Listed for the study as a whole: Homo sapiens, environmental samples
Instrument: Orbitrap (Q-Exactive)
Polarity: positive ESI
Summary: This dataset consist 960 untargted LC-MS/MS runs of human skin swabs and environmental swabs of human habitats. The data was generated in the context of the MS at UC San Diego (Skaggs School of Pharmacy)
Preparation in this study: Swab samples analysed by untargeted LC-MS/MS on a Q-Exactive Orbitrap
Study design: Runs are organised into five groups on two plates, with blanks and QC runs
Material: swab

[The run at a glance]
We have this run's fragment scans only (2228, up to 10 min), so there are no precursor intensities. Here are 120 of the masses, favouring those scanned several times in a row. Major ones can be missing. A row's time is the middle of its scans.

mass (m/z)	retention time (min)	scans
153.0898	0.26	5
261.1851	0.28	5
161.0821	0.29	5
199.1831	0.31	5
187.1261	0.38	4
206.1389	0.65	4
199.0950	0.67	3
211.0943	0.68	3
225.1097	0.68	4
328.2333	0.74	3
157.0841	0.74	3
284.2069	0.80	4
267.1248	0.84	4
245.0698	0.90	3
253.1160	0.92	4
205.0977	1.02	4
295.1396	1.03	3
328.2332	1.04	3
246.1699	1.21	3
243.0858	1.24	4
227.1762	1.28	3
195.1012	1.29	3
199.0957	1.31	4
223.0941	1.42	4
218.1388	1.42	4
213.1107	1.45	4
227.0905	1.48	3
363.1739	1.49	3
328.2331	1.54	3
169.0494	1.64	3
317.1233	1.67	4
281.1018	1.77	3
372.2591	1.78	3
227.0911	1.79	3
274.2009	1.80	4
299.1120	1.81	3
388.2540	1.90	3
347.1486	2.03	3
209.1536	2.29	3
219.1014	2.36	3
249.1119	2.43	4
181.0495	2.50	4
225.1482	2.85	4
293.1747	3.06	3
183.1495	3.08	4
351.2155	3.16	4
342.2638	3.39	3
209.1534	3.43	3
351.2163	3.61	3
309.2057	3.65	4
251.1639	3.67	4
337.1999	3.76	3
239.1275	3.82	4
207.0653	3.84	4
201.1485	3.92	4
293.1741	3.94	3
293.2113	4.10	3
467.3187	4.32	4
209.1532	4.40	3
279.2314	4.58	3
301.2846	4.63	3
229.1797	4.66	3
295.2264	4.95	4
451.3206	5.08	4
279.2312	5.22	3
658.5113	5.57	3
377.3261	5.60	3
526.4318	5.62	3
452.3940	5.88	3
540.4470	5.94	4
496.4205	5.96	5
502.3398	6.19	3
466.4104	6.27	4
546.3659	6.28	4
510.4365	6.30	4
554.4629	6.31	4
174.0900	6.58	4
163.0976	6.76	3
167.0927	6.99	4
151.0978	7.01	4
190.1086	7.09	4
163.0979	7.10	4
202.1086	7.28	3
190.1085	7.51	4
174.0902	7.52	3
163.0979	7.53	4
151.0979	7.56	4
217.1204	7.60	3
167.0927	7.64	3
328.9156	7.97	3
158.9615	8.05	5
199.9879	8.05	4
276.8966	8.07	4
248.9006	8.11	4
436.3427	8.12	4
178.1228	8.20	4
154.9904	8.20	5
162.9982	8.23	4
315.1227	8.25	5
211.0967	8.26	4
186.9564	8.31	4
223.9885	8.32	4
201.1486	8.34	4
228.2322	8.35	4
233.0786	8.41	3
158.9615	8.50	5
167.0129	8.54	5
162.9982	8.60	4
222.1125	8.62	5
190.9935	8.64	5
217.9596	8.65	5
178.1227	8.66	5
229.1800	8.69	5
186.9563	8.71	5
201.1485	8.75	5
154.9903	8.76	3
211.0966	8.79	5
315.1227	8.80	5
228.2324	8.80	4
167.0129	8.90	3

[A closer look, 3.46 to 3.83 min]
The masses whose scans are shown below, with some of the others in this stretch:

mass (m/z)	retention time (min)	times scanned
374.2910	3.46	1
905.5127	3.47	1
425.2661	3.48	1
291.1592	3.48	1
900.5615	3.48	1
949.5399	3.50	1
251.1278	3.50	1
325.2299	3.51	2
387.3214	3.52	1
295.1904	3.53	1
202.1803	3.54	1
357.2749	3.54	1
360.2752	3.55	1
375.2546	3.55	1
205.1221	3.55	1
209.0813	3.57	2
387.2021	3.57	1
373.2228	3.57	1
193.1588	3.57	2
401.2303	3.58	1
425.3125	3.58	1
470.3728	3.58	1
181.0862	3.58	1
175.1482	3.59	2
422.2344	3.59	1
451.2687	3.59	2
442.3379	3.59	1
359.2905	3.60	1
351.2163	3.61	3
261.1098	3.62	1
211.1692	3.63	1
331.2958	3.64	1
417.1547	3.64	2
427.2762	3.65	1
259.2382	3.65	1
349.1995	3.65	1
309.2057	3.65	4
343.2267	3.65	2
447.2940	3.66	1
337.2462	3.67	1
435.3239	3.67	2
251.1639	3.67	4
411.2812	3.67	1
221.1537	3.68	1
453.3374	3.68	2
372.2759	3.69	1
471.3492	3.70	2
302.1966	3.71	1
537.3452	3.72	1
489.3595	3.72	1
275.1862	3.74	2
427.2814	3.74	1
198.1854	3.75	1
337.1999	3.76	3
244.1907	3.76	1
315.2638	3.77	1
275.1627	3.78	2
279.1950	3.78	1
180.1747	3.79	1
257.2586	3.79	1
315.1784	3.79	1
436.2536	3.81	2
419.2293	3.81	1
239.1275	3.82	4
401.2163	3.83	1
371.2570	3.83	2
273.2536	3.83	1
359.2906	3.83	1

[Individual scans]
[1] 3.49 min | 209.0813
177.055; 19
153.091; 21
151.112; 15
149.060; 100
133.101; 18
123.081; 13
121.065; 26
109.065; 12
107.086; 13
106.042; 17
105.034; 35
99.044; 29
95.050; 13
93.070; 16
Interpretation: The ion is C11H13O4+. Confidence 1.00.
Peak assignments:
- 177.055 = C10H9O3+
- 153.091 = C9H13O2+
- 149.060 = C9H9O2+
- 121.065 = C8H9O+
- 109.065 = C7H9O+
- 107.086 = C8H11+
- 106.042 = C7H6O+•
- 105.034 = C7H5O+
- 99.044 = C5H7O2+
- 95.050 = C6H7O+
- 93.070 = C7H9+

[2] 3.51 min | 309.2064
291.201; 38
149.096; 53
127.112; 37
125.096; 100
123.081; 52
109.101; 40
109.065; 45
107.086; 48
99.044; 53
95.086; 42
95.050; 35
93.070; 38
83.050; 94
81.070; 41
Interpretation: The ion is C18H29O4+. Confidence 1.00.
Peak assignments:
- 149.096 = C10H13O+
- 127.112 = C8H15O+
- 125.096 = C8H13O+
- 109.101 = C8H13+
- 109.065 = C7H9O+
- 107.086 = C8H11+
- 99.044 = C5H7O2+
- 95.086 = C7H11+
- 95.050 = C6H7O+
- 93.070 = C7H9+
- 83.050 = C5H7O+
- 81.070 = C6H9+

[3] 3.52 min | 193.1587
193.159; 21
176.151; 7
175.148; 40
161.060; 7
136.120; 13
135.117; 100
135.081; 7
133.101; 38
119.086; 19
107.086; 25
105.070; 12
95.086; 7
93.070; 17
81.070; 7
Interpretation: C13H21O+; most likely C13H20O as [M+H]+. No structure assigned. Confidence 0.80.
Possible structures for C13H20O [M+H]+ (probability):
- Ionone, CC(=O)C=CC1C(C)=CCCC1(C)C, p=0.10
- 1-(3-methyl-6-prop-1-en-2-ylcyclohex-2-en-1-yl)propan-2-one, C=C(C)C1CCC(C)=CC1CC(C)=O, p=0.05
- pseudoionone, CC(=O)C=CC=C(C)CCC=C(C)C, p=0.04
- other, p=0.81
Peak assignments:
- 193.159 = C13H21O+ precursor
- 175.148 = C13H19+
- 135.117 = C10H15+
- 133.101 = C10H13+
- 119.086 = C9H11+
- 107.086 = C8H11+
- 105.070 = C8H9+
- 95.086 = C7H11+
- 93.070 = C7H9+
- 81.070 = C6H9+

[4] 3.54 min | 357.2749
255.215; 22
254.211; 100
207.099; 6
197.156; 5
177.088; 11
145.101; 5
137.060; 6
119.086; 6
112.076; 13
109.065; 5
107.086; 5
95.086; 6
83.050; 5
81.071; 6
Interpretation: Best ion formula, uncertain: C19H37N2O4+. Confidence 0.65.
Possible structures for C19H36N2O4 [M+H]+ (probability):
- CCCCCCCC(=O)CCCC(=O)NCCC[N+](C)(C)CC(=O)[O-] (in silico), p=0.11
- other, p=0.89
Peak assignments:
- 254.211 = C15H28NO2+
- 145.101 = C11H13+
- 137.060 = C8H9O2+
- 119.086 = C9H11+
- 112.076 = C6H10NO+
- 109.065 = C7H9O+
- 107.086 = C8H11+
- 95.086 = C7H11+
- 83.050 = C5H7O+
- 81.071 = C6H9+

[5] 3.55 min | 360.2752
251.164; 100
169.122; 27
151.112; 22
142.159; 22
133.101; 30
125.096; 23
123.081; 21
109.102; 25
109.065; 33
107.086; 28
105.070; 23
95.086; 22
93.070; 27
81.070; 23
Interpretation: Formula candidates: C19H38NO5+, score 0.45. Low-mass fragments fit 151.112 C10H15O+, 142.159 C9H20N+, 133.101 C10H13+, 125.096 C8H13O+, 109.102 C8H13+, 109.065 C7H9O+, 107.086 C8H11+, 105.070 C8H9+, 95.086 C7H11+, 93.070 C7H9+, 81.070 C6H9+.

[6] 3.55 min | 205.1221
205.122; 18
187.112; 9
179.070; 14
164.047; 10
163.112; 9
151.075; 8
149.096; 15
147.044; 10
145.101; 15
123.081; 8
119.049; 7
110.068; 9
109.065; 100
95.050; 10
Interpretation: The ion is C13H17O2+. Confidence 1.00.
Peak assignments:
- 205.122 = C13H17O2+ precursor
- 187.112 = C13H15O+
- 163.112 = C11H15O+
- 151.075 = C9H11O2+
- 149.096 = C10H13O+
- 147.044 = C9H7O2+
- 145.101 = C11H13+
- 119.049 = C8H7O+
- 109.065 = C7H9O+
- 95.050 = C6H7O+

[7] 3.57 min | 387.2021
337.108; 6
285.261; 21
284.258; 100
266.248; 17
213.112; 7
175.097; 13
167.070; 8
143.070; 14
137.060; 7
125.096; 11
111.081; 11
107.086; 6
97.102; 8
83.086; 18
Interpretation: Best ion formula, uncertain: C19H31O8+. This scan alone may not settle the call. Some main peaks are unassigned, so the spectrum may be mixed.

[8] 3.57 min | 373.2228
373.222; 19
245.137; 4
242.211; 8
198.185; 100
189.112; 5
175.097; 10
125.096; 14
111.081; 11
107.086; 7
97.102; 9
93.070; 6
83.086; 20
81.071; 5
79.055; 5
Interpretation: Best ion formula, uncertain: C19H33O7+. This scan alone may not settle the call. Some main peaks are unassigned, so the spectrum may be mixed.

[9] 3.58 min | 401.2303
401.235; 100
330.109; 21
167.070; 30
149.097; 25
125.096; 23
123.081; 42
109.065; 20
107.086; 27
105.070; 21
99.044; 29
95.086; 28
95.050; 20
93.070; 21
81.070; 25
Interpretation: Low-mass fragments fit 149.097 C10H13O+, 125.096 C8H13O+, 109.065 C7H9O+, 107.086 C8H11+, 105.070 C8H9+, 99.044 C5H7O2+, 95.086 C7H11+, 95.050 C6H7O+, 93.070 C7H9+, 81.070 C6H9+.

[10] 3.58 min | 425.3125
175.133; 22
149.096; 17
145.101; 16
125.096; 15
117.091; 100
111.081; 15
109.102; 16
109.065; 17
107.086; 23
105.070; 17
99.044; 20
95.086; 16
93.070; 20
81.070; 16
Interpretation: [M+H]+ of C21H44O8; probably PPG (7), CC(O)COC(C)COC(C)COC(C)COC(C)COC(C)COC(C)CO or a near isomer. Confidence 0.80. Likely class: Organooxygen compounds.
Possible structures for C21H44O8 [M+H]+ (probability):
- PPG (7), CC(O)COC(C)COC(C)COC(C)COC(C)COC(C)COC(C)CO, p=0.41
- CC(O)C(C)OCC(COC(C)C(C)O)(COC(C)C(C)O)C(O)C(C)C(C)O, p=0.04
- OCCCOCCCOCCCOCCCOCCCOCCCOCCCO, p=0.03
- other, p=0.52
Peak assignments:
- 175.133 = C9H19O3+
- 149.096 = C10H13O+
- 145.101 = C11H13+
- 125.096 = C8H13O+
- 117.091 = C6H13O2+
- 111.081 = C7H11O+
- 109.102 = C8H13+
- 109.065 = C7H9O+
- 107.086 = C8H11+
- 105.070 = C8H9+
- 99.044 = C5H7O2+
- 95.086 = C7H11+
- 93.070 = C7H9+
- 81.070 = C6H9+

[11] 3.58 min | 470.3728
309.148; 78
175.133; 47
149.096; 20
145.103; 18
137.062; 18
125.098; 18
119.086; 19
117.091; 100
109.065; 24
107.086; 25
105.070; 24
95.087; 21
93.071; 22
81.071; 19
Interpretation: Low-mass fragments fit 149.096 C10H13O+, 119.086 C9H11+, 117.091 C6H13O2+, 109.065 C7H9O+, 107.086 C8H11+, 105.070 C8H9+.

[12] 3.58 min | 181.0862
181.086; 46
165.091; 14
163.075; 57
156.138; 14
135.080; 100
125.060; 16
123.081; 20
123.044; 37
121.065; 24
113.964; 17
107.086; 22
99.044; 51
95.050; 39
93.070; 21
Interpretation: The ion is C10H13O3+. Confidence 1.00.
Peak assignments:
- 181.086 = C10H13O3+ precursor
- 163.075 = C10H11O2+
- 125.060 = C7H9O2+
- 123.044 = C7H7O2+
- 121.065 = C8H9O+
- 107.086 = C8H11+
- 99.044 = C5H7O2+
- 95.050 = C6H7O+
- 93.070 = C7H9+

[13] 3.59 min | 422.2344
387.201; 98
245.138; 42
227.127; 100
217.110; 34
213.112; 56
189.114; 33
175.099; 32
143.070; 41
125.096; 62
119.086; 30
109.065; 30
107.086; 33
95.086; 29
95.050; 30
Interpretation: Formula candidates: C23H36NO4S+, score 0.26. Low-mass fragments fit 143.070 C7H11O3+, 125.096 C8H13O+, 119.086 C9H11+, 109.065 C7H9O+, 107.086 C8H11+, 95.086 C7H11+, 95.050 C6H7O+.

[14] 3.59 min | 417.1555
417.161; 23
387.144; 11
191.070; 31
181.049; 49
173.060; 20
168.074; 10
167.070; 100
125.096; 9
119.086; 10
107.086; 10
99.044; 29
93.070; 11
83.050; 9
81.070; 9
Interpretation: The ion is C22H25O8+. Confidence 0.96.
Peak assignments:
- 387.144 = C21H23O7+
- 191.070 = C11H11O3+
- 181.049 = C9H9O4+
- 173.060 = C11H9O2+
- 167.070 = C9H11O3+
- 125.096 = C8H13O+
- 119.086 = C9H11+
- 107.086 = C8H11+
- 99.044 = C5H7O2+
- 93.070 = C7H9+
- 83.050 = C5H7O+
- 81.070 = C6H9+

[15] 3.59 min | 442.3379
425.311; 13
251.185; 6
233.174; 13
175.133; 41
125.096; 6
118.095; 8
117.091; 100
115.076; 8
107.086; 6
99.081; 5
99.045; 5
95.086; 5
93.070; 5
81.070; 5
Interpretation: Appears at about the same time as scan 10, and the two masses fit one molecule, C21H44O8, as [M+H]+ there and [M+NH4]+ here. [M+NH4]+ of C21H44O8, probably PPG (7), CC(O)COC(C)COC(C)COC(C)COC(C)COC(C)COC(C)CO. Confidence 0.71.
Possible structures for C21H44O8 [M+NH4]+ (probability):
- PPG (7), CC(O)COC(C)COC(C)COC(C)COC(C)COC(C)COC(C)CO, p=0.71
- CC(O)COCC(C)OCC(C)OCC(C)OCC(C)OCC(C)OCC(C)O, p=0.04
- other, p=0.25
Peak assignments:
- 425.311 = C21H45O8+
- 251.185 = C12H27O5+
- 233.174 = C12H25O4+
- 175.133 = C9H19O3+
- 125.096 = C8H13O+
- 117.091 = C6H13O2+
- 115.076 = C6H11O2+
- 107.086 = C8H11+
- 99.081 = C6H11O+
- 99.045 = C5H7O2+
- 95.086 = C7H11+
- 93.070 = C7H9+
- 81.070 = C6H9+

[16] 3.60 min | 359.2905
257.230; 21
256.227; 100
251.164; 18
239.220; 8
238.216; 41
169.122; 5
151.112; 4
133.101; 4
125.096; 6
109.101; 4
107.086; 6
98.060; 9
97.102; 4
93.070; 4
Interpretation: Formula candidates: C19H39N2O4+, score 0.36. Low-mass fragments fit 125.096 C8H13O+, 107.086 C8H11+, 98.060 C5H8NO+.

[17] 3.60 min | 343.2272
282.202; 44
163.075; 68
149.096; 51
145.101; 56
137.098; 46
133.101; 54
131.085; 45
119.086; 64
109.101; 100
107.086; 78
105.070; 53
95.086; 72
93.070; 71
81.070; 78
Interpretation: Best ion formula, uncertain: C22H31O3+. Confidence 0.71.
Peak assignments:
- 163.075 = C10H11O2+
- 149.096 = C10H13O+
- 145.101 = C11H13+
- 133.101 = C10H13+
- 131.085 = C10H11+
- 119.086 = C9H11+
- 109.101 = C8H13+
- 107.086 = C8H11+
- 105.070 = C8H9+
- 95.086 = C7H11+
- 93.070 = C7H9+
- 81.070 = C6H9+

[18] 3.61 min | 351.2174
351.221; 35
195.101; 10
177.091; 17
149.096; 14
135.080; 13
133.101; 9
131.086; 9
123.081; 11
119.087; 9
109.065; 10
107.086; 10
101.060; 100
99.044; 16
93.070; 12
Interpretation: The ion is C20H31O5+. Confidence 1.00.
Peak assignments:
- 351.221 = C20H31O5+ precursor
- 195.101 = C11H15O3+
- 177.091 = C11H13O2+
- 149.096 = C10H13O+
- 133.101 = C10H13+
- 131.086 = C10H11+
- 109.065 = C7H9O+
- 107.086 = C8H11+
- 101.060 = C5H9O2+
- 99.044 = C5H7O2+
- 93.070 = C7H9+

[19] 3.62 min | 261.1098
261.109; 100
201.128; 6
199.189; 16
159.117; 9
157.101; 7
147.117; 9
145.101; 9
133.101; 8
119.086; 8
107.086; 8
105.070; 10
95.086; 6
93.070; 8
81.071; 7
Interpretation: C13H18NaO4+; most likely C13H18O4 as [M+Na]+. No structure assigned. Confidence 0.79.
Peak assignments:
- 261.109 = C13H18NaO4+ precursor
- 159.117 = C12H15+
- 157.101 = C12H13+
- 147.117 = C11H15+
- 145.101 = C11H13+
- 133.101 = C10H13+
- 119.086 = C9H11+
- 107.086 = C8H11+
- 105.070 = C8H9+
- 95.086 = C7H11+
- 93.070 = C7H9+
- 81.071 = C6H9+

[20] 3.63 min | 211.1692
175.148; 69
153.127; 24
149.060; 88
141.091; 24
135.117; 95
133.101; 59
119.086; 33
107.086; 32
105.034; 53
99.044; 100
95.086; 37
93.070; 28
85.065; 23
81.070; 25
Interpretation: C13H23O2+; most likely C13H22O2 as [M+H]+. No structure assigned. Confidence 0.88.
Possible structures for C13H22O2 [M+H]+ (probability):
- 4-(4-hydroxy-2,6,6-trimethylcyclohexen-1-yl)butan-2-one, CC(=O)CCC1=C(C)CC(O)CC1(C)C, p=0.10
- C=C1CCC(O)C(C)(C)C1CCC(C)=O, p=0.07
- CC(=O)CCC1C2(C)CCC(O2)C1(C)C, p=0.05
- other, p=0.78
Peak assignments:
- 175.148 = C13H19+
- 153.127 = C10H17O+
- 141.091 = C8H13O2+
- 135.117 = C10H15+
- 133.101 = C10H13+
- 107.086 = C8H11+
- 99.044 = C5H7O2+
- 95.086 = C7H11+
- 93.070 = C7H9+
- 85.065 = C5H9O+
- 81.070 = C6H9+

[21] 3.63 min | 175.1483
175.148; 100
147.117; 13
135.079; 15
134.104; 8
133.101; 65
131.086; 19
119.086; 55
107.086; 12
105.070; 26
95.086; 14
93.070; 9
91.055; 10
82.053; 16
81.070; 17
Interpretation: Elutes with scan 3, and together they fit one molecule, C13H20O, as [M+H]+ there and [M+H-H2O]+ here. So this ion is probably C13H19+.
Peak assignments:
- 175.148 = C13H19+ precursor
- 147.117 = C11H15+
- 133.101 = C10H13+
- 131.086 = C10H11+
- 119.086 = C9H11+
- 107.086 = C8H11+
- 105.070 = C8H9+
- 95.086 = C7H11+
- 93.070 = C7H9+
- 91.055 = C7H7+
- 81.070 = C6H9+

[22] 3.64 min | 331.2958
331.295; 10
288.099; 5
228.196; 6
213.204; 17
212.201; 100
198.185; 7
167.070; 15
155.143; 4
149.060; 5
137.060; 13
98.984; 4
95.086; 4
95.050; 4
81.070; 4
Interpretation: Formula candidates: C18H39N2O3+, score 0.29.

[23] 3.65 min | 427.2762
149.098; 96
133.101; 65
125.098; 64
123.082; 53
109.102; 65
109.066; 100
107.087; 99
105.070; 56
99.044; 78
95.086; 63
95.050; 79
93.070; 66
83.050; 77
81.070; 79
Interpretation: Low-mass fragments fit 133.101 C10H13+, 109.102 C8H13+, 105.070 C8H9+, 99.044 C5H7O2+, 95.086 C7H11+, 95.050 C6H7O+, 93.070 C7H9+, 81.070 C6H9+.

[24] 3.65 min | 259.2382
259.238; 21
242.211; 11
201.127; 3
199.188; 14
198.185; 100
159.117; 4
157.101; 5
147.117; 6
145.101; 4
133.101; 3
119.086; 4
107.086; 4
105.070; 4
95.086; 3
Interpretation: C14H31N2O2+; most likely C14H30N2O2 as [M+H]+. No structure assigned. Confidence 0.92.
Possible structures for C14H30N2O2 [M+H]+ (probability):
- N-[2-(2-hydroxyethylamino)ethyl]decanamide, CCCCCCCCCC(=O)NCCNCCO, p=0.42
- other, p=0.58
Peak assignments:
- 259.238 = C14H31N2O2+ precursor
- 242.211 = C14H28NO2+
- 198.185 = C12H24NO+
- 107.086 = C8H11+
- 105.070 = C8H9+

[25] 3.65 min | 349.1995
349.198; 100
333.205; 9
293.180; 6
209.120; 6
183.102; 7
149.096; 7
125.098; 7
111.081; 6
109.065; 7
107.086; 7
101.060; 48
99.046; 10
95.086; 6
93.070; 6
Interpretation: Low-mass fragments fit 149.096 C10H13O+, 111.081 C7H11O+, 109.065 C7H9O+, 107.086 C8H11+, 101.060 C5H9O2+, 95.086 C7H11+, 93.070 C7H9+.

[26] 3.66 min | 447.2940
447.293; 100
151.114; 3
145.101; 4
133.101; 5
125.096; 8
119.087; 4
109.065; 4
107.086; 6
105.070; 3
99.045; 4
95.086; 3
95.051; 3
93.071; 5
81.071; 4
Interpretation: Appears at about the same time as scan 10, and together they fit one molecule, C21H44O8, as [M+H]+ there and [M+Na]+ here. The ion is then C21H44NaO8+.

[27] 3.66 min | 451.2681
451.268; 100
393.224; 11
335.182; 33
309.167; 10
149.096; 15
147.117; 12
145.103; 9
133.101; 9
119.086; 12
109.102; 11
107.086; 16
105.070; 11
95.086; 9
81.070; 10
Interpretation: Formula candidates: C23H40NaO7+, score 0.08. Low-mass fragments fit 149.096 C10H13O+, 147.117 C11H15+, 133.101 C10H13+, 119.086 C9H11+, 109.102 C8H13+, 107.086 C8H11+, 105.070 C8H9+, 95.086 C7H11+, 81.070 C6H9+.

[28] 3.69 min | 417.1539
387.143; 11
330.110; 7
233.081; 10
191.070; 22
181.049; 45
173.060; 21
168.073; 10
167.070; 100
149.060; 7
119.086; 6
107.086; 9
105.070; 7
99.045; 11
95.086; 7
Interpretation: The ion is C22H25O8+. This scan alone may not settle the call. Confidence 0.90.
Peak assignments:
- 387.143 = C21H23O7+
- 233.081 = C13H13O4+
- 191.070 = C11H11O3+
- 181.049 = C9H9O4+
- 173.060 = C11H9O2+
- 167.070 = C9H11O3+
- 149.060 = C9H9O2+
- 119.086 = C9H11+
- 107.086 = C8H11+
- 105.070 = C8H9+
- 99.045 = C5H7O2+
- 95.086 = C7H11+

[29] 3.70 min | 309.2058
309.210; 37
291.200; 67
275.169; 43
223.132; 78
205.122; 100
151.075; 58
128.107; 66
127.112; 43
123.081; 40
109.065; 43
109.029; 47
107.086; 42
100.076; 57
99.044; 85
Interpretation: The ion is C18H29O4+. Confidence 0.99.
Peak assignments:
- 309.210 = C18H29O4+ precursor
- 223.132 = C13H19O3+
- 205.122 = C13H17O2+
- 151.075 = C9H11O2+
- 127.112 = C8H15O+
- 109.065 = C7H9O+
- 109.029 = C6H5O2+
- 107.086 = C8H11+
- 99.044 = C5H7O2+

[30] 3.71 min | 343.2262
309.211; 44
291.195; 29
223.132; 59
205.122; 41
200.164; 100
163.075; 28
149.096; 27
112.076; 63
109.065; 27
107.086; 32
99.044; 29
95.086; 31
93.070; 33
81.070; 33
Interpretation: Best ion formula, uncertain: C22H31O3+. Confidence 0.89.
Possible structures (probability):
- 6alpha-Methylpregn-4-ene-3,11,20-trione, CC(=O)C1CCC2C3CC(C)C4=CC(=O)CCC4(C)C3C(=O)CC12C as [M+H]+, p=0.25
- Pleuromutilin, C=CC1(C)CC(OC(=O)CO)C2(C)C(C)CCC3(CCC(=O)C32)C(C)C1O as [M+H-2H2O]+, p=0.06
- CCC1CC(C)(C)C(C=CC(C)=CC=CC(C)=CC(=O)O)=C(C)C1=O as [M+H]+, p=0.05
- other, p=0.64
Peak assignments:
- 291.195 = C18H27O3+
- 223.132 = C13H19O3+
- 205.122 = C13H17O2+
- 163.075 = C10H11O2+
- 149.096 = C10H13O+
- 109.065 = C7H9O+
- 107.086 = C8H11+
- 99.044 = C5H7O2+
- 95.086 = C7H11+
- 93.070 = C7H9+
- 81.070 = C6H9+

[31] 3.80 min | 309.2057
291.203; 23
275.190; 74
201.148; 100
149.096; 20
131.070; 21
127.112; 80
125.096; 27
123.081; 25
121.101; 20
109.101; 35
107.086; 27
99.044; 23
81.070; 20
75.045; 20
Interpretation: The ion is C18H29O4+. Confidence 0.93.
Peak assignments:
- 201.148 = C11H21O3+
- 149.096 = C10H13O+
- 131.070 = C6H11O3+
- 127.112 = C8H15O+
- 125.096 = C8H13O+
- 121.101 = C9H13+
- 109.101 = C8H13+
- 107.086 = C8H11+
- 99.044 = C5H7O2+
- 81.070 = C6H9+
- 75.045 = C3H7O2+

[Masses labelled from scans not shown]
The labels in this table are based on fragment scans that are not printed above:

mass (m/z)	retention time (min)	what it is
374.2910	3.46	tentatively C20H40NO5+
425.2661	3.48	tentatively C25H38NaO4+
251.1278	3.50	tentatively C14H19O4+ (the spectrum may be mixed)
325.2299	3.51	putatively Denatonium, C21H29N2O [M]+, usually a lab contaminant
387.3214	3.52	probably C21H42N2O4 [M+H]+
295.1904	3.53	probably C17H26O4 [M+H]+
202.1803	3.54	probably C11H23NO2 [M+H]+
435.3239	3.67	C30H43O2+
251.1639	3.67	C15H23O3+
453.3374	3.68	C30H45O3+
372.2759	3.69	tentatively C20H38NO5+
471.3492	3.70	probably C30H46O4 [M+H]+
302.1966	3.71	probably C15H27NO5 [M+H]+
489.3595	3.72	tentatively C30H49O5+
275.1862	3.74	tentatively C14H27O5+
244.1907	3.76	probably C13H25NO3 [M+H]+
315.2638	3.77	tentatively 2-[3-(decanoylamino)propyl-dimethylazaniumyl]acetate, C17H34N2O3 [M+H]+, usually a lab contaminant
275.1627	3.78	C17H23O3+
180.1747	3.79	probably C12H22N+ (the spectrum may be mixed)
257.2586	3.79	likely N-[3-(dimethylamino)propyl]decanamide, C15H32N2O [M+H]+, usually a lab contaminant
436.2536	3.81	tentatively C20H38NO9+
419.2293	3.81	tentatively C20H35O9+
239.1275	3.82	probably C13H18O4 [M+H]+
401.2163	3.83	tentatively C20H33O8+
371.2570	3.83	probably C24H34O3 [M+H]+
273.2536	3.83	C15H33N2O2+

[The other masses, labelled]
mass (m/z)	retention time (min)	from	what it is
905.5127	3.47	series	likely a PEG-type polymer or detergent, in a series 44.026 Da apart in neutral mass
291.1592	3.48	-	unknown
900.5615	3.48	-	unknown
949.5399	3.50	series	likely a PEG-type polymer or detergent, in a series 44.026 Da apart in neutral mass
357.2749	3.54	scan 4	tentatively C19H37N2O4+
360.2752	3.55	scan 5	unknown
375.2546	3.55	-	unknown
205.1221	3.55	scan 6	C13H17O2+
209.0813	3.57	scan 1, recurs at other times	C11H13O4+ (perhaps background, or a peak's tail)
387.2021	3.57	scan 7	tentatively C19H31O8+ (the spectrum may be mixed)
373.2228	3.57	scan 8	tentatively C19H33O7+ (the spectrum may be mixed)
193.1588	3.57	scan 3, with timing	probably [M+H-H2O]+ of the molecule that gives 211.1692 (C13H22O2)
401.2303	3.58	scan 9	unknown
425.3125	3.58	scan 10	likely PPG (7) or an isomer, C21H44O8 [M+H]+, usually a lab contaminant
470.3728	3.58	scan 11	unknown
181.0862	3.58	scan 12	C10H13O3+
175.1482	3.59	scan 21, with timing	probably [M+H-2H2O]+ of the molecule that gives 211.1692 (C13H22O2)
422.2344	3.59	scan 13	unknown
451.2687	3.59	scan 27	unknown
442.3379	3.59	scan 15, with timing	probably [M+NH4]+ of the molecule that gives 425.3125 (likely PPG (7) or an isomer), usually a lab contaminant
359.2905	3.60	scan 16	unknown
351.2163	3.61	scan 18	C20H31O5+
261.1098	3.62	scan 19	probably C13H18O4 [M+Na]+
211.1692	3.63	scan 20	probably C13H22O2 [M+H]+
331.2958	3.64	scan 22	unknown
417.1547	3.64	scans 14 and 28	C22H25O8+
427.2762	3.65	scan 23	unknown
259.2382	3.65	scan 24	probably C14H30N2O2 [M+H]+
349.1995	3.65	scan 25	unknown
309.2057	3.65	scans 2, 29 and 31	C18H29O4+
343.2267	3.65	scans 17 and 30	tentatively C22H31O3+
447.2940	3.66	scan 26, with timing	probably [M+Na]+ of the molecule that gives 425.3125 (likely PPG (7) or an isomer), usually a lab contaminant
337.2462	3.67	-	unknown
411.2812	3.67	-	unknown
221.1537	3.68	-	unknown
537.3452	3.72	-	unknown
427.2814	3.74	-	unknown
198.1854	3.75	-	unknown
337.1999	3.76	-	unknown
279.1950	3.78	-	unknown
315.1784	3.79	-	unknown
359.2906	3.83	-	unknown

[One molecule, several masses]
- At 3.58 min, 3 masses probably come from one molecule, likely PPG (7) or an isomer (C21H44O8), usually a lab contaminant: 425.3125 [M+H]+, 447.2940 [M+Na]+ and 442.3379 [M+NH4]+.
- At 3.63 min, 3 masses probably come from one molecule, C13H22O2: 211.1692 [M+H]+, 193.1588 [M+H-H2O]+ and 175.1482 [M+H-2H2O]+.